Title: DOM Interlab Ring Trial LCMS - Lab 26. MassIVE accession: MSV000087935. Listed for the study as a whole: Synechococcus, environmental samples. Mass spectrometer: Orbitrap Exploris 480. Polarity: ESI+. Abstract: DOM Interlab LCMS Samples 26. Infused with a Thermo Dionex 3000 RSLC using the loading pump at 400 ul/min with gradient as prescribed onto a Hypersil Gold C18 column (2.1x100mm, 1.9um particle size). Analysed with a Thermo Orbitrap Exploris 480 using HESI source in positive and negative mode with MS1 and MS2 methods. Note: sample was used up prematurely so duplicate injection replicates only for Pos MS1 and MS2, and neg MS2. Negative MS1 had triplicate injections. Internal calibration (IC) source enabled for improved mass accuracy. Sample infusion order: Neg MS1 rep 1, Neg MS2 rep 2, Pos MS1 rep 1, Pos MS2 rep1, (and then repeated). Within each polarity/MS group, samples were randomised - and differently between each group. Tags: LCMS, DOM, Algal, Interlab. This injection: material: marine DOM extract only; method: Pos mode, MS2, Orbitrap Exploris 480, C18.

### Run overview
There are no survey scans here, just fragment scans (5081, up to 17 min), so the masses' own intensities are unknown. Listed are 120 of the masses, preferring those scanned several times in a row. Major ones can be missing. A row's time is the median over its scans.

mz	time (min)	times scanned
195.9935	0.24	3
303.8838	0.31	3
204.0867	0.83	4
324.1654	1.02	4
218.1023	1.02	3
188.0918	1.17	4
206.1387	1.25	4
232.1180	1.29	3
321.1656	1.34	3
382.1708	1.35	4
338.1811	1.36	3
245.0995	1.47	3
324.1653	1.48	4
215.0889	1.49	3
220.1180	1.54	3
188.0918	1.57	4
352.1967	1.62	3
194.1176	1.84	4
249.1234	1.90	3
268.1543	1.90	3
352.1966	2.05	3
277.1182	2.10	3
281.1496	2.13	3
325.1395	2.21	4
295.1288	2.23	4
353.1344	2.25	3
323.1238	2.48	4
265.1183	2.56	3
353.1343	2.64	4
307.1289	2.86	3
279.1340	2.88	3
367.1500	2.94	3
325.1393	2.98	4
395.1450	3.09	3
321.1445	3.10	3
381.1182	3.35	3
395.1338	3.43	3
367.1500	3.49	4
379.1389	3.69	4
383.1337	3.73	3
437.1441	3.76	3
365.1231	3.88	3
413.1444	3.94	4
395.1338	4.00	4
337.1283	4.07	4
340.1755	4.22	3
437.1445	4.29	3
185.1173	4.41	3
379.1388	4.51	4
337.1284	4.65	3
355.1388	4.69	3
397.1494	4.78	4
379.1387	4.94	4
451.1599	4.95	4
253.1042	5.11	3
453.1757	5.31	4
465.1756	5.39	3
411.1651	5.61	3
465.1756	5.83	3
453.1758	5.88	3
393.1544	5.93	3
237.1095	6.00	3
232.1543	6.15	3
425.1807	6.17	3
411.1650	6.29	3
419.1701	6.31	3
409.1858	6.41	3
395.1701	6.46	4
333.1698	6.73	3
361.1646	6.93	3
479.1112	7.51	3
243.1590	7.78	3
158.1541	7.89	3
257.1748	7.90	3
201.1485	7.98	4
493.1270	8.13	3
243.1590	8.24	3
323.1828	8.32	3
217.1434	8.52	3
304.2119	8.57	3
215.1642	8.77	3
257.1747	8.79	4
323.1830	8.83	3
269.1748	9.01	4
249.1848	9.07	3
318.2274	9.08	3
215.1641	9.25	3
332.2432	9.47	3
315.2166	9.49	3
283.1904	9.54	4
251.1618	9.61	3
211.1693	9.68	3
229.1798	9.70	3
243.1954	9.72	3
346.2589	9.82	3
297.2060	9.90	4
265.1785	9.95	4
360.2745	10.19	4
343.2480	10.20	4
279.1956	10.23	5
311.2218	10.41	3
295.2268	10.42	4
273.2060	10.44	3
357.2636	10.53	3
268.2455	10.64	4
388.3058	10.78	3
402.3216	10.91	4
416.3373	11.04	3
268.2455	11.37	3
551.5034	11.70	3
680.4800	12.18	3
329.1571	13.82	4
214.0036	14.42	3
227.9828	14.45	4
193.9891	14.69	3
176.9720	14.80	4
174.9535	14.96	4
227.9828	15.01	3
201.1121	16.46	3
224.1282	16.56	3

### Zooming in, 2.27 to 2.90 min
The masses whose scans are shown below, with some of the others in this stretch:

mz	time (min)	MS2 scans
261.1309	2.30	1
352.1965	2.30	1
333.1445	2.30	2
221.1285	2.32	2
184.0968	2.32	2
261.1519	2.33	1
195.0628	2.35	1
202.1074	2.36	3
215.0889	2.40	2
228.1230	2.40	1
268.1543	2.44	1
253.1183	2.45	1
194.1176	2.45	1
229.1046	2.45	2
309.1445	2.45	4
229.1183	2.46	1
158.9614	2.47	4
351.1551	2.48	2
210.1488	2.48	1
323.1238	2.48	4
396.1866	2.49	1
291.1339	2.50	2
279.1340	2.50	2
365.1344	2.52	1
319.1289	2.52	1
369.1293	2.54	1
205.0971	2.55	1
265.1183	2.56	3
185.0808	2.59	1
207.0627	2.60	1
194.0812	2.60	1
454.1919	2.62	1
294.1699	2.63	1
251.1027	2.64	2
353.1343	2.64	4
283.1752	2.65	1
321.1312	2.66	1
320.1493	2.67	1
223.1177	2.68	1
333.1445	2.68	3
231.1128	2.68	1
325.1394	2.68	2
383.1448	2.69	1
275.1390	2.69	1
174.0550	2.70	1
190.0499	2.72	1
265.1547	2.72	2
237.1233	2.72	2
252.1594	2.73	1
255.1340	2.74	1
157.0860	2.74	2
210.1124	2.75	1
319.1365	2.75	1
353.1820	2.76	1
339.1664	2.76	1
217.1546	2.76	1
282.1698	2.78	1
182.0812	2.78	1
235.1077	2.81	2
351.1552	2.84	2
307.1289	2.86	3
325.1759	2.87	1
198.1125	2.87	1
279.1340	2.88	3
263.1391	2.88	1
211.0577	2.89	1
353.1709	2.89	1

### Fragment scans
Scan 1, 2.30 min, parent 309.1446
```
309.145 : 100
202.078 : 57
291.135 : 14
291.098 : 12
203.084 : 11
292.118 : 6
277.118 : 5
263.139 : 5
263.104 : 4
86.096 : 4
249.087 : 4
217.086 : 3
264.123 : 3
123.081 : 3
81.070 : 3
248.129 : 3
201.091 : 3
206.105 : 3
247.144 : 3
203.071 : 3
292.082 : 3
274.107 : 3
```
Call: Best ion formula, uncertain: C15H21N2O5+.

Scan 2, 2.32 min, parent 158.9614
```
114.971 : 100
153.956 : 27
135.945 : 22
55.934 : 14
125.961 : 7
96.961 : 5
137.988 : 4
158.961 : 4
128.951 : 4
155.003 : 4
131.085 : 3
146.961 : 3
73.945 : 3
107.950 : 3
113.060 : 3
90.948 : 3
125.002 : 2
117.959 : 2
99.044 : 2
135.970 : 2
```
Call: Reads as salt cluster ion. Confidence 0.80.

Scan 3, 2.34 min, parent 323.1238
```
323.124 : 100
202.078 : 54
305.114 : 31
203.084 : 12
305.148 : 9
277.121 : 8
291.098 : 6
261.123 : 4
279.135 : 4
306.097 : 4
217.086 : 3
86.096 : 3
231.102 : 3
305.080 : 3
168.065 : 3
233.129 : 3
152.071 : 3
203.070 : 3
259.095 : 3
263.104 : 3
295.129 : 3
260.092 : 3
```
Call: Best ion formula, uncertain: C15H19N2O6+.

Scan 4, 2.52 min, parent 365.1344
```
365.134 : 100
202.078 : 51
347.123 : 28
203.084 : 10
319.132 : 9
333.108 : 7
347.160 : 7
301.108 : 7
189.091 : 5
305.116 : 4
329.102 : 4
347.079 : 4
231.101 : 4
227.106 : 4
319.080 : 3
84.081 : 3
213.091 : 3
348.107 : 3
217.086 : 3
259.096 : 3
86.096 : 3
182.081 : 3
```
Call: Best ion formula, uncertain: C17H21N2O7+. Another ion of the same compound would help confirm this. Confidence 0.57.
Fragment ions: 365.134 C17H21N2O7+ precursor; 348.107 C17H18NO7+; 347.123 C17H19N2O6+; 333.108 C16H17N2O6+; 259.096 C15H15O4+; 231.101 C14H15O3+; 227.106 C15H15O2+; 217.086 C13H13O3+; 213.091 C14H13O2+; 189.091 C12H13O2+; 182.081 C9H12NO3+; 86.096 C5H12N+; 84.081 C5H10N+

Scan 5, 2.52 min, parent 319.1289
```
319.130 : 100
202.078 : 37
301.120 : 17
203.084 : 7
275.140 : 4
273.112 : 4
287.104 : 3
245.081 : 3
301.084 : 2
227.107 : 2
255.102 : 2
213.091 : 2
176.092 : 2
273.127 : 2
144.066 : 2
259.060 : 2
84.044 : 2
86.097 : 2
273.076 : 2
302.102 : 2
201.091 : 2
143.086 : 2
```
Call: Best ion formula, uncertain: C16H19N2O5+. Another ion of the same compound would help confirm this.

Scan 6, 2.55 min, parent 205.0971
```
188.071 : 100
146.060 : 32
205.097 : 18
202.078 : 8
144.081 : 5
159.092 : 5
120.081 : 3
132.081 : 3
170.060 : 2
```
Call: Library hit: Tryptophan; C11H12N2O2; [M+H]+; NC(Cc1c[nH]c2ccccc12)C(=O)O. Ambiguous: O=C(O)CNCc1c[nH]c2ccccc12 fits too. (Organoheterocyclic compounds > Indoles and derivatives).
Fragment ions: 205.097 C11H13N2O2+ precursor; 188.071 C11H10NO2+; 170.060 C11H8NO+; 159.092 C10H11N2+; 146.060 C9H8NO+; 144.081 C10H10N+; 132.081 C9H10N+

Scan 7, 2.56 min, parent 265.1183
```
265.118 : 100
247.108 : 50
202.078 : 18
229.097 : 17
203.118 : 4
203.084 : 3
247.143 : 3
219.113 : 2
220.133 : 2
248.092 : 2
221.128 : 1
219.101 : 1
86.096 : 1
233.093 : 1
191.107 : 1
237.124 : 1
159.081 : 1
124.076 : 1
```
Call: Ion formula C13H17N2O4+; adduct and structure open. Confidence 1.00.
Fragment ions: 265.118 C13H17N2O4+ precursor; 247.108 C13H15N2O3+; 229.097 C13H13N2O2+; 219.113 C12H15N2O2+; 203.118 C12H15N2O+

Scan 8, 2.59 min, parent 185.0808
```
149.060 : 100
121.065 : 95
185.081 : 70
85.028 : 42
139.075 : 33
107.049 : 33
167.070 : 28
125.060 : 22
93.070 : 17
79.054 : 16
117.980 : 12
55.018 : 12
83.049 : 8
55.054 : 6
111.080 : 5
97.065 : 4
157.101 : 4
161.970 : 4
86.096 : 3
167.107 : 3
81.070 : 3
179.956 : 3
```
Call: Ion formula C9H13O4+; adduct and structure open. Confidence 1.00.
Fragment ions: 185.081 C9H13O4+ precursor; 167.070 C9H11O3+; 149.060 C9H9O2+; 139.075 C8H11O2+; 125.060 C7H9O2+; 121.065 C8H9O+; 111.080 C7H11O+; 107.049 C7H7O+; 97.065 C6H9O+; 93.070 C7H9+; 85.028 C4H5O2+; 83.049 C5H7O+; 79.054 C6H7+; 55.054 C4H7+; 55.018 C3H3O+

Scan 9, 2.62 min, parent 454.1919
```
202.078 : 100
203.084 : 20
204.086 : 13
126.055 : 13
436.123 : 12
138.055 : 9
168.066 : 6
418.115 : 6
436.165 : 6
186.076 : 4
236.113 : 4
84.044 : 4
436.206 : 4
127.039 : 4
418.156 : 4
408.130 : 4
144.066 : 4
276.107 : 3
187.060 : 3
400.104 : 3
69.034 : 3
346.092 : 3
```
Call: C18H32NO12+; most likely C18H31NO12 as [M+H]+. No structure assigned. Confidence 0.91.
Fragment ions: 236.113 C9H18NO6+; 204.086 C8H14NO5+; 186.076 C8H12NO4+; 168.066 C8H10NO3+; 138.055 C7H8NO2+; 126.055 C6H8NO2+; 84.044 C4H6NO+

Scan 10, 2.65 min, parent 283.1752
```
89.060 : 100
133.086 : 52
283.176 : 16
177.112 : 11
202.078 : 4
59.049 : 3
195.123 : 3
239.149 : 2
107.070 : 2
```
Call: Level 2: Hexaethylene glycol | C12H26O7 | [M+H]+ | OCCOCCOCCOCCOCCOCCO.
Fragment ions: 283.176 C12H27O7+ precursor; 239.149 C10H23O6+; 195.123 C8H19O5+ (piece *OCCOCCOCCOCCO); 177.112 C8H17O4+ (piece *CCOCCOCCOCCO); 133.086 C6H13O3+ (piece *CCOCCOCCO); 89.060 C4H9O2+ (piece *CCOCCO)

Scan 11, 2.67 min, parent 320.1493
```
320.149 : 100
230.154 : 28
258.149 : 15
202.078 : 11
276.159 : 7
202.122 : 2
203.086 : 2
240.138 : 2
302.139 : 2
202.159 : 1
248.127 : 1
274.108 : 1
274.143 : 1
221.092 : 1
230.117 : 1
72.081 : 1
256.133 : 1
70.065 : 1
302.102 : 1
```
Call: C17H22NO5+; most likely C17H21NO5 as [M+H]+. No structure assigned. Confidence 0.84.
Fragment ions: 320.149 C17H22NO5+ precursor; 302.139 C17H20NO4+; 276.159 C16H22NO3+; 258.149 C16H20NO2+; 248.127 C14H18NO3+; 240.138 C16H18NO+; 230.154 C15H20NO+; 202.159 C14H20N+; 202.122 C13H16NO+

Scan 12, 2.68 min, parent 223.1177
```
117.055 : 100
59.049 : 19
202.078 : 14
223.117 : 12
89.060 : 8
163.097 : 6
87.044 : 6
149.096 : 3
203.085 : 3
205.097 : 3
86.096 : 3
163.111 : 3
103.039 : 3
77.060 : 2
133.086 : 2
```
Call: C9H19O6+; most likely C9H18O6 as [M+H]+. No structure assigned. Confidence 0.96.
Fragment ions: 223.117 C9H19O6+ precursor; 163.097 C7H15O4+; 117.055 C5H9O3+; 89.060 C4H9O2+; 87.044 C4H7O2+; 59.049 C3H7O+
Structure candidates for C9H18O6 [M+H]+, most likely first: 22% methyl 2-[2-[2-(2-hydroxyethoxy)ethoxy]ethoxy]acetate, COC(=O)COCCOCCOCCO; 12% 2-[2-(2-hydroxyethoxy)ethoxy]ethyl 2-methoxyacetate, COCC(=O)OCCOCCOCCO; 66% something else

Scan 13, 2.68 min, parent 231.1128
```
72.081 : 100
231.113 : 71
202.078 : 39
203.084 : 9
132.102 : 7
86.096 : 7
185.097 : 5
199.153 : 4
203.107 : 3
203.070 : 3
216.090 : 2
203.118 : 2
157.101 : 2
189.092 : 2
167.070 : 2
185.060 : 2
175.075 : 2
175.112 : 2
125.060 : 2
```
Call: C13H15N2O2+; most likely C13H14N2O2 as [M+H]+. No structure assigned. Confidence 0.80.
Fragment ions: 231.113 C13H15N2O2+ precursor; 72.081 C4H10N+

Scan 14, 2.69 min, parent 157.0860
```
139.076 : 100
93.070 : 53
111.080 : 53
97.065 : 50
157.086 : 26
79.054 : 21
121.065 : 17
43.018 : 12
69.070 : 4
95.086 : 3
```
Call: Ion formula C8H13O3+; adduct and structure open. Confidence 1.00.
Fragment ions: 157.086 C8H13O3+ precursor; 139.076 C8H11O2+; 121.065 C8H9O+; 111.080 C7H11O+; 97.065 C6H9O+; 93.070 C7H9+; 79.054 C6H7+; 43.018 C2H3O+

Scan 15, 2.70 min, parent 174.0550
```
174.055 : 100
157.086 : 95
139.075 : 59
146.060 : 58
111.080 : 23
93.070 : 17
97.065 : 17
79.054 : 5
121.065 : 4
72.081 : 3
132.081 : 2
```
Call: Ion formula C10H8NO2+; adduct and structure open. Much of the strong signal is not assigned to this ion.

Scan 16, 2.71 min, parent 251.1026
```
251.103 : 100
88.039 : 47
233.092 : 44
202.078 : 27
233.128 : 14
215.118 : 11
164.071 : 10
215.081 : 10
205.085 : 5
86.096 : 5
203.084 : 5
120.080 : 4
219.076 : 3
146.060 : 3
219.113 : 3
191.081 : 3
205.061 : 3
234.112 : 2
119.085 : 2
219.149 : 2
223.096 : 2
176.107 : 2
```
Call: Ion formula C12H15N2O4+; adduct and structure open. Confidence 0.98.
Fragment ions: 251.103 C12H15N2O4+ precursor; 233.092 C12H13N2O3+; 219.076 C11H11N2O3+; 215.081 C12H11N2O2+; 205.061 C10H9N2O3+; 191.081 C10H11N2O2+; 176.107 C11H14NO+; 164.071 C9H10NO2+; 146.060 C9H8NO+; 120.080 C8H10N+; 119.085 C9H11+; 88.039 C3H6NO2+

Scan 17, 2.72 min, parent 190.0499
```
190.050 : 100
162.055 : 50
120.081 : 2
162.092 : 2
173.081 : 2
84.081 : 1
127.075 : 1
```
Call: [M+H]+ of C10H7NO3; best candidate, uncertain: Kynurenic acid, O=C(O)c1cc(=O)c2ccccc2[nH]1. Confidence 0.61.
Fragment ions: 190.050 C10H8NO3+ precursor; 162.055 C9H8NO2+
Structure candidates for C10H7NO3 [M+H]+, most likely first: 61% Kynurenic acid, O=C(O)c1cc(=O)c2ccccc2[nH]1; 5% 8-hydroxy-2-quinolinecarboxylic acid, O=C(O)c1ccc2cccc(O)c2n1; 34% something else

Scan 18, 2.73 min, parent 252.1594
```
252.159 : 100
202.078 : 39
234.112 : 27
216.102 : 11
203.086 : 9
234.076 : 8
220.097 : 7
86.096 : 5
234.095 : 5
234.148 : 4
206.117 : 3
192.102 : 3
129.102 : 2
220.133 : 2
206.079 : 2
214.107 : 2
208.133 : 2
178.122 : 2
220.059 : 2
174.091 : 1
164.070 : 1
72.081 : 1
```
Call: Ion formula C14H22NO3+; adduct and structure open. Another ion of the same compound would help confirm this.

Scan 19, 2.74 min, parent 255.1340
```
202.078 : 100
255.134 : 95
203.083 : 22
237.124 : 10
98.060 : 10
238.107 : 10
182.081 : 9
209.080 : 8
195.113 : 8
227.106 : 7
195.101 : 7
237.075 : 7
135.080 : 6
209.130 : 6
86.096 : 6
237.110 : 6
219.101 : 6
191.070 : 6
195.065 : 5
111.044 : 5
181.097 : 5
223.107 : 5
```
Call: Ion formula C12H19N2O4+; adduct and structure open. A better scan would help confirm this.

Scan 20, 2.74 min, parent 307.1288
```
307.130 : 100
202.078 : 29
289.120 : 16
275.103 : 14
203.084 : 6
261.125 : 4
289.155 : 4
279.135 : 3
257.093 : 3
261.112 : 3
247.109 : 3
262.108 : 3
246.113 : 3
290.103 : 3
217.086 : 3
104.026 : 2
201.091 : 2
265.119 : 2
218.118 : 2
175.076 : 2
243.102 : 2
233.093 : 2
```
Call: Best ion formula, uncertain: C15H19N2O5+.

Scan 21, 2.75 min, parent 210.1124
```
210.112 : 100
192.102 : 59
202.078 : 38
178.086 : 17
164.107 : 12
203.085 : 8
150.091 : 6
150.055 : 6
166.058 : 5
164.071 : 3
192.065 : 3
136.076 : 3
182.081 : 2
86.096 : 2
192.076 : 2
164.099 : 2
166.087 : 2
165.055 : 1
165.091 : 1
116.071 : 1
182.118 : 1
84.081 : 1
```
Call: C11H16NO3+; most likely C11H15NO3 as [M+H]+. No structure assigned. Confidence 0.89.
Fragment ions: 210.112 C11H16NO3+ precursor; 192.102 C11H14NO2+; 182.081 C9H12NO3+; 178.086 C10H12NO2+; 164.107 C10H14NO+; 164.071 C9H10NO2+; 150.091 C9H12NO+; 150.055 C8H8NO2+; 136.076 C8H10NO+

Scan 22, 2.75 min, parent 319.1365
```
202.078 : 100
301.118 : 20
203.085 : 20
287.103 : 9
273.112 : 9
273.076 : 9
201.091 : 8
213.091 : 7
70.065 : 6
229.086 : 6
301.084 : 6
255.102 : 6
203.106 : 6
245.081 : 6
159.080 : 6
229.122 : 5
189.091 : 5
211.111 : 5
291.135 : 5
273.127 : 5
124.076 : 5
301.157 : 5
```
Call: Reads as calcium adduct ion (CaC12H27N2O3S+). Confidence 0.63.

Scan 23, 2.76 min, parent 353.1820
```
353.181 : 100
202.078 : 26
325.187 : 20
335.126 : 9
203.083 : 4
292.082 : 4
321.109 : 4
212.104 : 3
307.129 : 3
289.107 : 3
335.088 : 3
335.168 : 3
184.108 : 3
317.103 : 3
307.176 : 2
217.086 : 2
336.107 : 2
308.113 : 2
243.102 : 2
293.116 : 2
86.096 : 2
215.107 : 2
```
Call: Ion formula C16H25N4O5+; adduct and structure open. A better scan would help confirm this.

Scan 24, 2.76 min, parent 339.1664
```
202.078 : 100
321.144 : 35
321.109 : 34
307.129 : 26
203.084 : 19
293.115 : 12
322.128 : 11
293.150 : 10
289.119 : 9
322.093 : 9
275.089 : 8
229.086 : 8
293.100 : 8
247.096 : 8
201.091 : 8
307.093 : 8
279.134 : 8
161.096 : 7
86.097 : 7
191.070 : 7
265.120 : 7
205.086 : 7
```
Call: Best ion formula, uncertain: C15H23N4O5+. The call may need more than this one scan.

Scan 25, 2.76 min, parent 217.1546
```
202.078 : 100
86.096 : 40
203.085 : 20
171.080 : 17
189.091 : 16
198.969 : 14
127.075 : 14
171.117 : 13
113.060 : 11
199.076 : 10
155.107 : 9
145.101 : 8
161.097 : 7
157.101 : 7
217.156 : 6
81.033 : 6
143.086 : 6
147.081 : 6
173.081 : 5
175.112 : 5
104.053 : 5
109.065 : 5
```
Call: Best ion formula, uncertain: C10H21N2O3+. Another ion of the same compound would help confirm this.

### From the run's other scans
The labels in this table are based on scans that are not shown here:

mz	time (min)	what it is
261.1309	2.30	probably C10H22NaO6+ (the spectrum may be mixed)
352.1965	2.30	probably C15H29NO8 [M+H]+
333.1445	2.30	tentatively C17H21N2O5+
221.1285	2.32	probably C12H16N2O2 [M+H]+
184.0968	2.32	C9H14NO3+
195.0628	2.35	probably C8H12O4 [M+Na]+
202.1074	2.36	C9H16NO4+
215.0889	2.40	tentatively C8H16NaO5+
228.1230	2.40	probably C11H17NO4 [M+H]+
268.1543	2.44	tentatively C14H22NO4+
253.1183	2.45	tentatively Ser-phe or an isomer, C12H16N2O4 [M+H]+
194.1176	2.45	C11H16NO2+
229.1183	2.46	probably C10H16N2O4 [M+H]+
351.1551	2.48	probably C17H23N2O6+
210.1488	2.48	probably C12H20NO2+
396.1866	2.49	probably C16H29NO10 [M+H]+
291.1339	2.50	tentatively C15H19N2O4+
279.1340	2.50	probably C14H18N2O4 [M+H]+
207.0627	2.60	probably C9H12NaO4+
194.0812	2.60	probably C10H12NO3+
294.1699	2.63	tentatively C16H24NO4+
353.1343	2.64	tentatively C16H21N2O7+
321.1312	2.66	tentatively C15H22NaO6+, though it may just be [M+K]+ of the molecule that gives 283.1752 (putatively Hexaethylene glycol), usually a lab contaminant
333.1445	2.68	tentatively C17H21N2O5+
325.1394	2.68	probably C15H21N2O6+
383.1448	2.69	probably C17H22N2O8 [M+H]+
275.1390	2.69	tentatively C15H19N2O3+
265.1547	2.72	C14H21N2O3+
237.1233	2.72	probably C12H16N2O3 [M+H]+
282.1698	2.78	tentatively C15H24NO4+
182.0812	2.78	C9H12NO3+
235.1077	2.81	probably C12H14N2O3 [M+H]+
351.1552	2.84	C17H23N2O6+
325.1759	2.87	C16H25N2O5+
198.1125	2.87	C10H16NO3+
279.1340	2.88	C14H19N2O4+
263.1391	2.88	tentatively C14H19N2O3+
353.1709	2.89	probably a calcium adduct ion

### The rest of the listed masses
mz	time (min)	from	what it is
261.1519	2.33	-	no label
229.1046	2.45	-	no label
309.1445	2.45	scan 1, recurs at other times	tentatively C15H21N2O5+ (perhaps background, or a peak's tail)
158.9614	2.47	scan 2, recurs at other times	probably a salt cluster ion (perhaps background, or a peak's tail)
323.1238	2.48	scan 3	tentatively C15H19N2O6+
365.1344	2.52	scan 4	tentatively C17H21N2O7+
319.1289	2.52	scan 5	tentatively C16H19N2O5+
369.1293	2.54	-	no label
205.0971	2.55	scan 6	putatively Tryptophan or an isomer, C11H12N2O2 [M+H]+
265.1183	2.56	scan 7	C13H17N2O4+
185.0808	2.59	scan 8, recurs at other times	C9H13O4+ (perhaps background, or a peak's tail)
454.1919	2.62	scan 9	probably C18H31NO12 [M+H]+
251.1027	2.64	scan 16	C12H15N2O4+
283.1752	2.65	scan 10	putatively Hexaethylene glycol, C12H26O7 [M+H]+, usually a lab contaminant
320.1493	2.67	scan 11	probably C17H21NO5 [M+H]+
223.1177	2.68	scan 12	probably C9H18O6 [M+H]+
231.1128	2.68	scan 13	probably C13H14N2O2 [M+H]+
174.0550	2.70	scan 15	probably C10H8NO2+ (the spectrum may be mixed)
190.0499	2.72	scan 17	tentatively Kynurenic acid, C10H7NO3 [M+H]+
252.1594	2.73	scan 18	probably C14H22NO3+
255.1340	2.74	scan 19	probably C12H19N2O4+
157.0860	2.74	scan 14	C8H13O3+
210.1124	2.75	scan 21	probably C11H15NO3 [M+H]+
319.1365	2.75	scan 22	probably a calcium adduct ion
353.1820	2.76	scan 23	probably C16H25N4O5+
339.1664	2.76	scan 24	tentatively C15H23N4O5+
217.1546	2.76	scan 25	tentatively C10H21N2O3+
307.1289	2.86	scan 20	tentatively C15H19N2O5+
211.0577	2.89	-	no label